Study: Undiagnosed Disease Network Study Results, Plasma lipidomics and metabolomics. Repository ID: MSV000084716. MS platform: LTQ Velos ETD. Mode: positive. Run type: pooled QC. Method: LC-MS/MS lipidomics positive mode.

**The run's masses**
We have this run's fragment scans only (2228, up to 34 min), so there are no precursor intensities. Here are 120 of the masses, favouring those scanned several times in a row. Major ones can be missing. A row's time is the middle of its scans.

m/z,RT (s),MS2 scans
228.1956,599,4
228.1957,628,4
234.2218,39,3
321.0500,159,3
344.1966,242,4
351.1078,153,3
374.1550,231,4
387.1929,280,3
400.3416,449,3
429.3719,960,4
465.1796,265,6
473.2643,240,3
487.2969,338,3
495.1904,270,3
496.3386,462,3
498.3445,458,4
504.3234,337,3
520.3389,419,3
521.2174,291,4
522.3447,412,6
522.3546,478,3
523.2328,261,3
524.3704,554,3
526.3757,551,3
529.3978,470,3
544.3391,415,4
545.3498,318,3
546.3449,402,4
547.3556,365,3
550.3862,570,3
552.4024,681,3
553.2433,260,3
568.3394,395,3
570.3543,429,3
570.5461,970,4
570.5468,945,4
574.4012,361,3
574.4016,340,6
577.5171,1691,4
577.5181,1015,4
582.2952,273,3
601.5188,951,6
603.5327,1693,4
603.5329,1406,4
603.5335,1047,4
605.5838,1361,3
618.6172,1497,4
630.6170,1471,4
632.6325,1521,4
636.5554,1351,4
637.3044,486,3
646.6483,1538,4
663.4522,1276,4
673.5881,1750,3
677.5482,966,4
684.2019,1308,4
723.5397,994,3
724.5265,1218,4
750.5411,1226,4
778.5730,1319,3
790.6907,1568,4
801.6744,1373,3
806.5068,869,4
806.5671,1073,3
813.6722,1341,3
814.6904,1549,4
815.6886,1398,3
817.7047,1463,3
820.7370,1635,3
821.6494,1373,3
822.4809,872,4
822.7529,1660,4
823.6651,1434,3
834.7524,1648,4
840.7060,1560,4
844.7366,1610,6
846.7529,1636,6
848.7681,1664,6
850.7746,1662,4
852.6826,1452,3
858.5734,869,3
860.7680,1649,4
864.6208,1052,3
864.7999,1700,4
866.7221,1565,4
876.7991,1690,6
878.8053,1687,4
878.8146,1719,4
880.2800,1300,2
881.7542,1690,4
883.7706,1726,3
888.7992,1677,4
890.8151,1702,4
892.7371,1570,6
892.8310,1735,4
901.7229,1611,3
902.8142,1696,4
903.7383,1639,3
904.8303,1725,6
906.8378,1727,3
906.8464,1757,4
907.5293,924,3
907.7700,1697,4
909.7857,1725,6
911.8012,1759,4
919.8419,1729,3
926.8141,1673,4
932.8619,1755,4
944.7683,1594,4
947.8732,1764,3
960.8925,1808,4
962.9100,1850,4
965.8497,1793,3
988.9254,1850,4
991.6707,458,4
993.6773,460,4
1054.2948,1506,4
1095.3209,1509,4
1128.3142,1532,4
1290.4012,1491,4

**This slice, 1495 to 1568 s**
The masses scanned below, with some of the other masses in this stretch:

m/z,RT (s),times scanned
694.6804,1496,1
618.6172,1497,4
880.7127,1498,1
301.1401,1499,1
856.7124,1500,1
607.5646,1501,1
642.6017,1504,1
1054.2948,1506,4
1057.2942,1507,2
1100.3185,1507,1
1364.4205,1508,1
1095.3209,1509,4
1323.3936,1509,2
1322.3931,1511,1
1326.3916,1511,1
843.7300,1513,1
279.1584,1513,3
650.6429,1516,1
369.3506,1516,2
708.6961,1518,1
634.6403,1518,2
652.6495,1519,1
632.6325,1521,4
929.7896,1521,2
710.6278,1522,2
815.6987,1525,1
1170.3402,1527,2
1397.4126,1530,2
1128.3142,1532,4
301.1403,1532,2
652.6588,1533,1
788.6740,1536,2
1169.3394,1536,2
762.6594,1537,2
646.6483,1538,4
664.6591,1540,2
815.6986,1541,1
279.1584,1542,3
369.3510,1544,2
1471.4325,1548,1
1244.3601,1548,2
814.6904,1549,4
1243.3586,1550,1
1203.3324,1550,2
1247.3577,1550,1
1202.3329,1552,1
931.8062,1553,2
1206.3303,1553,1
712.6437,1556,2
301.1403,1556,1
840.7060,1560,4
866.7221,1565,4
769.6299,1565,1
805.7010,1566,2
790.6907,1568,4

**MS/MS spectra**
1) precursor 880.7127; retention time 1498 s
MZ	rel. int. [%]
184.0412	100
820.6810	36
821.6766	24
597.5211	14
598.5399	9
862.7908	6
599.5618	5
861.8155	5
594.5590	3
Ion formula probably C52H99NO7P+. A better scan would help confirm this.

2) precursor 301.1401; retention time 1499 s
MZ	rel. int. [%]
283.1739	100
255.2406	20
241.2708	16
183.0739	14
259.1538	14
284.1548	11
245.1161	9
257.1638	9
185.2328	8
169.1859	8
Ion formula probably C16H22NaO4+. A better scan would help confirm this. Much of the strong signal is not assigned to this ion.

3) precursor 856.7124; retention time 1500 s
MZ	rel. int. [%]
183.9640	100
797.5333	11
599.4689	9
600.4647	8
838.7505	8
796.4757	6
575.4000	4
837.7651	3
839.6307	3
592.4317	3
Probably PC O-42:2, C50H98NO7P, as [M+H]+. A better scan would help confirm this.
Assigned peaks: 183.9640: C2H3NO7P+

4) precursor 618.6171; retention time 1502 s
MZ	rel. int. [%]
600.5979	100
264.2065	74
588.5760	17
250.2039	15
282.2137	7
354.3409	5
Ion formula C41H80NO2+; adduct and structure open. A better scan would help confirm this.

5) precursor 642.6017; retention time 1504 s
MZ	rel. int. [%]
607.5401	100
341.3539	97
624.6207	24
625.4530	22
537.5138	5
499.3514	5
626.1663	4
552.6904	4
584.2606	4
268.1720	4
Ion formula probably C39H80NO5+. Much of the strong signal is not assigned to this ion.

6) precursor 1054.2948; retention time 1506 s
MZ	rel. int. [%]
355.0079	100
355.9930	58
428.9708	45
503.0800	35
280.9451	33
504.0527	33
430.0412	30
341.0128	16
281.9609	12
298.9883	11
Reads as siloxane background ion. A better scan would help confirm this.

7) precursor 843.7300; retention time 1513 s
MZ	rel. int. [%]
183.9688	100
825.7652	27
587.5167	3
Ion formula probably C49H100N2O6P+. A better scan would help confirm this. Much of the strong signal is not assigned to this ion.

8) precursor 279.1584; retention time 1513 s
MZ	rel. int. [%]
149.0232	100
C16H23O4+; most likely C16H22O4 as [M+H]+. No structure assigned. Class: Benzene and substituted derivatives.
Assigned peaks: 149.0232: C8H5O3+ (C8H18O lost)
Structure candidates for C16H22O4 [M+H]+, most likely first: Dibutyl phthalate, CCCCOC(=O)c1ccccc1C(=O)OCCCC (0.27); Diisobutyl phthalate, CC(C)COC(=O)c1ccccc1C(=O)OCC(C)C (0.07); Octyl hydrogen phthalate, CCCCCCCCOC(=O)c1ccccc1C(=O)O (0.07); other (0.59)

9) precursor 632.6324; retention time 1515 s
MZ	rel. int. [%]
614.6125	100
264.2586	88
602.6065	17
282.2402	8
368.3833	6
Ion formula C42H82NO2+; adduct and structure open. A better scan would help confirm this. Much of the strong signal is not assigned to this ion.

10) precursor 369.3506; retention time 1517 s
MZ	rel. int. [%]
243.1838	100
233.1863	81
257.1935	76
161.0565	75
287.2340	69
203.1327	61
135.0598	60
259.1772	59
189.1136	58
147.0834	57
Ion formula C27H45+; adduct and structure open. A better scan would help confirm this. Much of the strong signal is not assigned to this ion.

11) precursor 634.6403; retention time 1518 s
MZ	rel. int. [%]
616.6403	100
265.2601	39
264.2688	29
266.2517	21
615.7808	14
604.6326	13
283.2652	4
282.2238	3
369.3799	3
Ion formula probably C42H82NO2+. The selected precursor is its M+2 isotope peak.

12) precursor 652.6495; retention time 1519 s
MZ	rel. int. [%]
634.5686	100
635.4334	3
Ion formula probably C42H84NO3+. The selected precursor is its M+2 isotope peak.

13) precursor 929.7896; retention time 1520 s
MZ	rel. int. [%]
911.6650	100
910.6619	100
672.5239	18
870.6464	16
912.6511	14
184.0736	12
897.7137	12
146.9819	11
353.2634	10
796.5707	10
Ion formula probably C57H105N2O7+. This ion alone may not settle the call.

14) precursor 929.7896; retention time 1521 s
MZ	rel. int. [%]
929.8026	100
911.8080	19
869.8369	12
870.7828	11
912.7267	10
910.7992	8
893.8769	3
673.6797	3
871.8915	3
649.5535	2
Ion formula probably C57H105N2O7+. This ion alone may not settle the call.

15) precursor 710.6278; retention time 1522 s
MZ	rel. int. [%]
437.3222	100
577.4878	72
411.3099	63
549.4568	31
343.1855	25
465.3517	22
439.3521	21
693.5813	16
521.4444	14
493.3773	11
Ion formula probably C43H84NO6+. A better scan would help confirm this. Much of the strong signal is not assigned to this ion.

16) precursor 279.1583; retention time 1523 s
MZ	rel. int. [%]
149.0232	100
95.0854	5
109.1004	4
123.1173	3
[M+H]+ of C16H22O4; a weak lead is Dibutyl phthalate, CCCCOC(=O)c1ccccc1C(=O)OCCCC or something close to it. Class: Benzene and substituted derivatives.
Assigned peaks: 95.0854: C7H11+ (C9H12O4 lost); 109.1004: C8H13+ (C8H10O4 lost); 149.0232: C8H5O3+ (C8H18O lost)

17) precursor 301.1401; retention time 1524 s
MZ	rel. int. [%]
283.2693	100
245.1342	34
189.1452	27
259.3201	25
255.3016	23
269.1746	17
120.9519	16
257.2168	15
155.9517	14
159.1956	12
Ion formula probably C16H22NaO4+. A better scan would help confirm this. Much of the strong signal is not assigned to this ion.

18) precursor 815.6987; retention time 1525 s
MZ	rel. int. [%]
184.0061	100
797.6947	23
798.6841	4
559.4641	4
Ion formula probably C47H96N2O6P+. A better scan would help confirm this.

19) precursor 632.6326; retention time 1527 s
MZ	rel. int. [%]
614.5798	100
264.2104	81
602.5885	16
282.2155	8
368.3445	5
Ion formula C42H82NO2+; adduct and structure open. A better scan would help confirm this. Much of the strong signal is not assigned to this ion.

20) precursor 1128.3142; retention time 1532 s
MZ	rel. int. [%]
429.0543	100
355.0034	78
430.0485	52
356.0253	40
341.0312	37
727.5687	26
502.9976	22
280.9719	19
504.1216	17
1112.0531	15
Reads as siloxane background ion. A better scan would help confirm this.

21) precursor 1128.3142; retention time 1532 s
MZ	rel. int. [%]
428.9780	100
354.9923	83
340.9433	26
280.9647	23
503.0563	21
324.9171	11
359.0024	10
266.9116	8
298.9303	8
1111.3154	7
Reads as siloxane background ion. A better scan would help confirm this.

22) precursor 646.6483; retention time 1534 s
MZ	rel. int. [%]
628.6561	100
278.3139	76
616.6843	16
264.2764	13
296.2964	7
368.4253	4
Ion formula probably C43H84NO2+. Much of the strong signal is not assigned to this ion.

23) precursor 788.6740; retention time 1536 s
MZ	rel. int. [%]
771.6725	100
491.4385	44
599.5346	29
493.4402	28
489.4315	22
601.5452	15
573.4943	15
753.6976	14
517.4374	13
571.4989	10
Ion formula probably C49H90NO6+. A better scan would help confirm this.

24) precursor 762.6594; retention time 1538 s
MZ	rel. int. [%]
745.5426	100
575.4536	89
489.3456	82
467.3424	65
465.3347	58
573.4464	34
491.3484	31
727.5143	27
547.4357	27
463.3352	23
Ion formula probably C47H88NO6+. Much of the strong signal is not assigned to this ion.

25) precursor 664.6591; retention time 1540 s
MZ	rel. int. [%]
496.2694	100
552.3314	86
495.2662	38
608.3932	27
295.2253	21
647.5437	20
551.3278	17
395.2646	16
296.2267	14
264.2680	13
Ion formula probably C43H86NO3+. Much of the strong signal is not assigned to this ion.

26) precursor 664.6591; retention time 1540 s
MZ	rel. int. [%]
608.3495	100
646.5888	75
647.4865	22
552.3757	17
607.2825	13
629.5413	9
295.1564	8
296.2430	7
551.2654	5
Ion formula probably C43H86NO3+. A better scan would help confirm this. Much of the strong signal is not assigned to this ion.

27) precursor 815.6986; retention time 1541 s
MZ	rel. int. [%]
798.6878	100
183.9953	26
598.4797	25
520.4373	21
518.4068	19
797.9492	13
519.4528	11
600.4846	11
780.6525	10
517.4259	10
Ion formula probably C47H96N2O6P+.

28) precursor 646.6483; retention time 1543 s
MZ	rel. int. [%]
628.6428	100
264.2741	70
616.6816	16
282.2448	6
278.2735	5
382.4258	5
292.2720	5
Ion formula C43H84NO2+; adduct and structure open. A better scan would help confirm this.

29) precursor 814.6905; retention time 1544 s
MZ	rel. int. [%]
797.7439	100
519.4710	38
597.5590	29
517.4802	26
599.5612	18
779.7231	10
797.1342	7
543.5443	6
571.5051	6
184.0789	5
Ion formula probably C51H92NO6+. Much of the strong signal is not assigned to this ion.

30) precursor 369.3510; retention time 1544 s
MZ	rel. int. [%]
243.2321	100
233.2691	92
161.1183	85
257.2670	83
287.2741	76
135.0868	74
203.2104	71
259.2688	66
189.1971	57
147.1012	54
Ion formula C27H45+; adduct and structure open. A better scan would help confirm this. Much of the strong signal is not assigned to this ion.

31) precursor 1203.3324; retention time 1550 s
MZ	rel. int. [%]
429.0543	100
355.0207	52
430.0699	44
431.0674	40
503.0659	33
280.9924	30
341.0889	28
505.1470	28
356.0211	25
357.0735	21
Reads as siloxane background ion. A better scan would help confirm this.

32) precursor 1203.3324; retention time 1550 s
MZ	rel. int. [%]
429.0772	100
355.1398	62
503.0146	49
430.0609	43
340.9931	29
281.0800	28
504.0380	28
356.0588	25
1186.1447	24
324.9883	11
Reads as siloxane background ion. A better scan would help confirm this.

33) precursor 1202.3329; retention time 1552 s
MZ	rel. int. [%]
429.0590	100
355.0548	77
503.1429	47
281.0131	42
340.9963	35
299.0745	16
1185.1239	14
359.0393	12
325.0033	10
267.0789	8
Reads as siloxane background ion. A better scan would help confirm this.

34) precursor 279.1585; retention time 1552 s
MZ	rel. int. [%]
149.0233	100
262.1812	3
C16H23O4+; most likely C16H22O4 as [M+H]+. No structure assigned. Class: Benzene and substituted derivatives.
Assigned peaks: 149.0233: C8H5O3+ (C8H18O lost)
Structure candidates for C16H22O4 [M+H]+, most likely first: Dibutyl phthalate, CCCCOC(=O)c1ccccc1C(=O)OCCCC (0.30); Diisobutyl phthalate, CC(C)COC(=O)c1ccccc1C(=O)OCC(C)C (0.08); Octyl hydrogen phthalate, CCCCCCCCOC(=O)c1ccccc1C(=O)O (0.06); other (0.56)

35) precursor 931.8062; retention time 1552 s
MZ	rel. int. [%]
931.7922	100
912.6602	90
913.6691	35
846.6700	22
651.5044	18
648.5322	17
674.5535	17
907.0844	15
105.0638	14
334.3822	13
Ion formula probably C57H107N2O7+. This ion alone may not settle the call.

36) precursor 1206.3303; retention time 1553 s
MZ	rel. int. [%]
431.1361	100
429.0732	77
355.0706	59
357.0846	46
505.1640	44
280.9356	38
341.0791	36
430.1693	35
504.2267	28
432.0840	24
Reads as siloxane background ion. A better scan would help confirm this.

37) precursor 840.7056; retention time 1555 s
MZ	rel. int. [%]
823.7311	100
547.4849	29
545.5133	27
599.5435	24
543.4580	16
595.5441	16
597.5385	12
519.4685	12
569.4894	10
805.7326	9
Ion formula probably C53H94NO6+.

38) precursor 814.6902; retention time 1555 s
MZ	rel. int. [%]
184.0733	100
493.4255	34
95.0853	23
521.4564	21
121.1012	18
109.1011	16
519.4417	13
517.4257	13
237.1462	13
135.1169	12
Low-mass fragments fit 135.1169 C10H15+, 121.1012 C9H13+, 109.1011 C8H13+, 95.0853 C7H11+.

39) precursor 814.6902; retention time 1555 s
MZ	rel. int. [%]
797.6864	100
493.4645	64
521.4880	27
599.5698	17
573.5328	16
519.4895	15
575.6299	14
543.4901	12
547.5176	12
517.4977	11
Ion formula probably C51H92NO6+. Class: Glycerolipids.
Assigned peaks: 493.4645: C35H59N+•; 517.4977: C35H65O2+; 797.6864: C51H91NO5+•

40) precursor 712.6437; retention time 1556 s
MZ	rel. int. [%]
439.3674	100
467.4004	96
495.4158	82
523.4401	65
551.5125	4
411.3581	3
Ion formula probably C43H86NO6+. A better scan would help confirm this.

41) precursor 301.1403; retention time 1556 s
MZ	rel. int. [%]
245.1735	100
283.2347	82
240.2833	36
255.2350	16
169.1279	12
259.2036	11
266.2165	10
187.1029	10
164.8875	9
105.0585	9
Ion formula probably C16H22NaO4+. A better scan would help confirm this. Much of the strong signal is not assigned to this ion.

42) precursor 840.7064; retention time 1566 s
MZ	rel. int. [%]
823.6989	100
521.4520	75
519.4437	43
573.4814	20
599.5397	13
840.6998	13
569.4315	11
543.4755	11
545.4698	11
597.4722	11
Ion formula probably C53H94NO6+.

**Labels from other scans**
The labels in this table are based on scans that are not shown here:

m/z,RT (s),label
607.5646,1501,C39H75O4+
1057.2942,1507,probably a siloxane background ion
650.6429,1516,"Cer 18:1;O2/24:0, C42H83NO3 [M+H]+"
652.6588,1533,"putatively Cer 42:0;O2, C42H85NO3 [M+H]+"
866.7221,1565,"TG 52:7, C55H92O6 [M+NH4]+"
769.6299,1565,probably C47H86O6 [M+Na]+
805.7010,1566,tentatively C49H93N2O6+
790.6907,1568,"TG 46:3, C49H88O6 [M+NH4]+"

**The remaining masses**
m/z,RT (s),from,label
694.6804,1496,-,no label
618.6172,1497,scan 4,probably C41H80NO2+
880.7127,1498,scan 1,tentatively C52H99NO7P+
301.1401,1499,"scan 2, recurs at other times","tentatively C16H22NaO4+ (the spectrum may be mixed) (perhaps background, or a peak's tail)"
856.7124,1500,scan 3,"likely PC O-42:2, C50H98NO7P [M+H]+"
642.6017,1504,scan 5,tentatively C39H80NO5+ (the spectrum may be mixed)
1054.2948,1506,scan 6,probably a siloxane background ion
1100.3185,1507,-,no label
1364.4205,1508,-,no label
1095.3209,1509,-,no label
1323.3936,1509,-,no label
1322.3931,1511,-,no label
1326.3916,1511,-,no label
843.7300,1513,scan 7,tentatively C49H100N2O6P+ (the spectrum may be mixed)
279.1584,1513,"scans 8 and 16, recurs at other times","tentatively Dibutyl phthalate or an isomer, C16H22O4 [M+H]+, usually a lab contaminant (perhaps background, or a peak's tail)"
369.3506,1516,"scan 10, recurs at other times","probably C27H45+ (the spectrum may be mixed) (perhaps background, or a peak's tail)"
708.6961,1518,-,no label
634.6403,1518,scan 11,perhaps an isotope peak of C42H82NO2+
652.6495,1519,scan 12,perhaps an isotope peak of C42H84NO3+
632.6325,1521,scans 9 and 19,probably C42H82NO2+ (the spectrum may be mixed)
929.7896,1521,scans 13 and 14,tentatively C57H105N2O7+
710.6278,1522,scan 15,tentatively C43H84NO6+ (the spectrum may be mixed)
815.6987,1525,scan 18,tentatively C47H96N2O6P+
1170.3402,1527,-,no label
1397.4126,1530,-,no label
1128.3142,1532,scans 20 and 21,probably a siloxane background ion
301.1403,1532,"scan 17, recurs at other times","tentatively C16H22NaO4+ (the spectrum may be mixed) (perhaps background, or a peak's tail)"
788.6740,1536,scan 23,tentatively C49H90NO6+
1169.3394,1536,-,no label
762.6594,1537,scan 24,tentatively C47H88NO6+ (the spectrum may be mixed)
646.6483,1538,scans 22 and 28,tentatively C43H84NO2+ (the spectrum may be mixed)
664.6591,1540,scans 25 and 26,tentatively C43H86NO3+ (the spectrum may be mixed)
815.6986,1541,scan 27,tentatively C47H96N2O6P+
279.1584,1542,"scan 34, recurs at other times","probably C16H22O4 [M+H]+ (perhaps background, or a peak's tail)"
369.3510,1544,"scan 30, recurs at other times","probably C27H45+ (the spectrum may be mixed) (perhaps background, or a peak's tail)"
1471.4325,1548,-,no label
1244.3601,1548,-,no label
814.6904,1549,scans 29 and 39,tentatively C51H92NO6+ (the spectrum may be mixed)
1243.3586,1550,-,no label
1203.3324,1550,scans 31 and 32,probably a siloxane background ion
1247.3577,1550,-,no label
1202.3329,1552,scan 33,probably a siloxane background ion
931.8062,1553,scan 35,tentatively C57H107N2O7+
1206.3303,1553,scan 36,probably a siloxane background ion
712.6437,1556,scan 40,tentatively C43H86NO6+
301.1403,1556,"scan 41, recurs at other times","tentatively C16H22NaO4+ (the spectrum may be mixed) (perhaps background, or a peak's tail)"
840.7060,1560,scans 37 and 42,tentatively C53H94NO6+